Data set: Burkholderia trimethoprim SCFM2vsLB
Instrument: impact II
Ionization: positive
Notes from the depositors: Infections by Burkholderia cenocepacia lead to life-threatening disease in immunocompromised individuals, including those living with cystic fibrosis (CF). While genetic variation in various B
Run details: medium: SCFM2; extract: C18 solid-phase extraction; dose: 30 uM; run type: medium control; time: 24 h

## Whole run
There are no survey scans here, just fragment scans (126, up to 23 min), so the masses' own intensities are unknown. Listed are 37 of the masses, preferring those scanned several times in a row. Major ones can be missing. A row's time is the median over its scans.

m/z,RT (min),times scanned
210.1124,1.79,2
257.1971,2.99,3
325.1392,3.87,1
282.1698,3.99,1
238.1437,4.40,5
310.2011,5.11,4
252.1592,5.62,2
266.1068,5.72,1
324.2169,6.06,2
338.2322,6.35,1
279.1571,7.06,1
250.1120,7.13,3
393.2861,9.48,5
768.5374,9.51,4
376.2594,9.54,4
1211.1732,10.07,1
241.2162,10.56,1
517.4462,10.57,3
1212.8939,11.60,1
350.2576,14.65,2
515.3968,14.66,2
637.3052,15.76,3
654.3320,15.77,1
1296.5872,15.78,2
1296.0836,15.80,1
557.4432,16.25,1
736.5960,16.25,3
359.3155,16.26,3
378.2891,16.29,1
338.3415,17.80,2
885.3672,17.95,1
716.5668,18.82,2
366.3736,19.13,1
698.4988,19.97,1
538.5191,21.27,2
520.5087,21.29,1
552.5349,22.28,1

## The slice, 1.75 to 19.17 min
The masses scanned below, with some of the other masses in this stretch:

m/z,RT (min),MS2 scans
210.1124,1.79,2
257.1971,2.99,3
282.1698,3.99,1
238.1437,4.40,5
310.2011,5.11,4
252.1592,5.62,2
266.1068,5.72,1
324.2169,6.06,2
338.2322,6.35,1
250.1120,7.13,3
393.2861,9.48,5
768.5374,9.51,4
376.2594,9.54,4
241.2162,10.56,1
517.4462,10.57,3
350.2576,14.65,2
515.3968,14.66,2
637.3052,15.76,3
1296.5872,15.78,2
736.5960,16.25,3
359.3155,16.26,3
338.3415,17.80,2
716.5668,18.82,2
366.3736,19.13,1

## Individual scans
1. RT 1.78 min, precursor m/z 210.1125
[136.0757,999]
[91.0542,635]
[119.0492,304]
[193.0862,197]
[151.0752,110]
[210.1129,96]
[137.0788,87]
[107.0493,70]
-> Assigned product ions: 136.0757 C8H10NO+, 119.0492 C8H7O+, 91.0542 C7H7+. Best structure, with high confidence: Tyrosine ethyl ester, CCOC(=O)C(N)Cc1ccc(O)cc1 (C11H15NO3, [M+H]+).
Candidates for C11H15NO3 [M+H]+, with the chance of each: Tyrosine ethyl ester, CCOC(=O)C(N)Cc1ccc(O)cc1: 0.92 | something else: 0.08

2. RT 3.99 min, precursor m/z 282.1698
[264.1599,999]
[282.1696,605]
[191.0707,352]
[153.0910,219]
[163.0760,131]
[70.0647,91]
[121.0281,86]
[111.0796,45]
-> Assigned product ions: 264.1599 C15H22NO3+, 163.0760 C10H11O2+, 153.0910 C9H13O2+. C15H24NO4+; most likely C15H23NO4 as [M+H]+. No structure assigned.
Candidates for C15H23NO4 [M+H]+, with the chance of each: ethyl 4-[bis(2-hydroxypropyl)amino]benzoate, CCOC(=O)c1ccc(N(CC(C)O)CC(C)O)cc1: 0.40 | something else: 0.60

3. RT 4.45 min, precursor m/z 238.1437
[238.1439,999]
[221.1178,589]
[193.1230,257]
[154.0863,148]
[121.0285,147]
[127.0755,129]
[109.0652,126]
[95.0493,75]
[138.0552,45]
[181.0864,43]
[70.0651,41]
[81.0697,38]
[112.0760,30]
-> Fragment formulas: 221.1178 C13H17O3+, 193.1230 C12H17O2+, 154.0863 C8H12NO2+, 121.0285 C7H5O2+. Composition C13H20NO3+; not identified further.

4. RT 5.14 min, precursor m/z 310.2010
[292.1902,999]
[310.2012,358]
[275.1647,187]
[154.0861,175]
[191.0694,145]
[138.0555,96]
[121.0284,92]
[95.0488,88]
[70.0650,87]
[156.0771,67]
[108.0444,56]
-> Assigned product ions: 292.1902 C17H26NO3+, 275.1647 C17H23O3+, 154.0861 C8H12NO2+. Composition C17H28NO4+; not identified further.

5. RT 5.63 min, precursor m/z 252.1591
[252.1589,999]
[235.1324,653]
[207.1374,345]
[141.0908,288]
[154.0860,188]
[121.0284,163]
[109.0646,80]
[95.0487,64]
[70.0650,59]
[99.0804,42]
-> Assigned product ions: 235.1324 C14H19O3+, 207.1374 C13H19O2+, 154.0860 C8H12NO2+, 141.0908 C8H13O2+, 121.0284 C7H5O2+, 109.0646 C7H9O+. Composition C14H22NO3+; not identified further. Class: Pyrans.

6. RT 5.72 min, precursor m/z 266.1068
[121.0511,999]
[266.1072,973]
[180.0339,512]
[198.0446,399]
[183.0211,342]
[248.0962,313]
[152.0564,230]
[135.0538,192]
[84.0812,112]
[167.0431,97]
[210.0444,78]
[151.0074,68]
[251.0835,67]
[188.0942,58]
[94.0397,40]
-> Assigned product ions: 180.0339 C6H6N5S+, 121.0511 C5H5N4+. C11H16N5OS+; most likely C11H15N5OS as [M+H]+. No structure assigned.
Candidates for C11H15N5OS [M+H]+, with the chance of each: CC(C)=CCNc1nc(S(C)=O)nc2nc[nH]c12 (in silico): 0.21 | something else: 0.79

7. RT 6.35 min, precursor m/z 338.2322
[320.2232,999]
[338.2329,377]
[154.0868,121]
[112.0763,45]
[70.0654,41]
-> Assigned ions: 320.2232 C19H30NO3+, 154.0868 C8H12NO2+, 112.0763 C6H10NO+, 70.0654 C4H8N+. Composition C19H32NO4+; not identified further.

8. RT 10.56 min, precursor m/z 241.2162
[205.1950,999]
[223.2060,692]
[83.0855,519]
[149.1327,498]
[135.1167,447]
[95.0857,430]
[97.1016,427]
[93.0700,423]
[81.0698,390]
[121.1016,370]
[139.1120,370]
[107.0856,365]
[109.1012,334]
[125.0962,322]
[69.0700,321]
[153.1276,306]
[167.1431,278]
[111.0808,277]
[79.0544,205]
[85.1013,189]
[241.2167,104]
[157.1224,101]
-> Fragments: 223.2060 C15H27O+, 205.1950 C15H25+, 95.0857 C7H11+, 83.0855 C6H11+. Composition C15H29O2+; not identified further.

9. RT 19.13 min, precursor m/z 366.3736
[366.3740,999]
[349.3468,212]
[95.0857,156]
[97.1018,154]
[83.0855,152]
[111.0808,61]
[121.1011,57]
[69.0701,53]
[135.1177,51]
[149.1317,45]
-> Assigned ions: 349.3468 C24H45O+, 97.1018 C7H13+, 95.0857 C7H11+. Composition C24H48NO+; not identified further.

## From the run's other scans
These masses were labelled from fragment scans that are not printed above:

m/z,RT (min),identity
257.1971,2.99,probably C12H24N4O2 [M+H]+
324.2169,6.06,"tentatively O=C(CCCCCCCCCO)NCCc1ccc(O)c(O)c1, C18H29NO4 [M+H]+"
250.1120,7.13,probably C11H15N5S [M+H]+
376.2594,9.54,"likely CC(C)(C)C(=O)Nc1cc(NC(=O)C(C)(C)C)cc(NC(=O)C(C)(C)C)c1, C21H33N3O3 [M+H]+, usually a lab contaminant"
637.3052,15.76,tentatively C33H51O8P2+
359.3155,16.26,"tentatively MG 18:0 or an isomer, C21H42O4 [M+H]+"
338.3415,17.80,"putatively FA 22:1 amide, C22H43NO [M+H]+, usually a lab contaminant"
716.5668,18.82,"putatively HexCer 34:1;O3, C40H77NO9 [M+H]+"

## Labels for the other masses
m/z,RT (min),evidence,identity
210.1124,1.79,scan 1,"Tyrosine ethyl ester, C11H15NO3 [M+H]+"
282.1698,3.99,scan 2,probably C15H23NO4 [M+H]+
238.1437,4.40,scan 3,C13H20NO3+
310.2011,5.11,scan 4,C17H28NO4+
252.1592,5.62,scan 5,C14H22NO3+
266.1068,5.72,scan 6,probably C11H15N5OS [M+H]+
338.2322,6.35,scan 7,C19H32NO4+
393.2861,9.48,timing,"probably [M+NH4]+ of the molecule that gives 376.2594 (C21H33N3O3), usually a lab contaminant"
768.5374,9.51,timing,"probably [2M+NH4]+ of the molecule that gives 376.2594 (C21H33N3O3), usually a lab contaminant"
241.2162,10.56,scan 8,C15H29O2+
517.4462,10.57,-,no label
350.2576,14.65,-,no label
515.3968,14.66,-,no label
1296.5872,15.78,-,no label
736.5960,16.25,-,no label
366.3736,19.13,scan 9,C24H48NO+

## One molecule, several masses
- At 9.54 min, 3 masses probably come from one molecule, likely CC(C)(C)C(=O)Nc1cc(NC(=O)C(C)(C)C)cc(NC(=O)C(C)(C)C)c1 (C21H33N3O3), usually a lab contaminant: 376.2594 [M+H]+, 393.2861 [M+NH4]+ and 768.5374 [2M+NH4]+.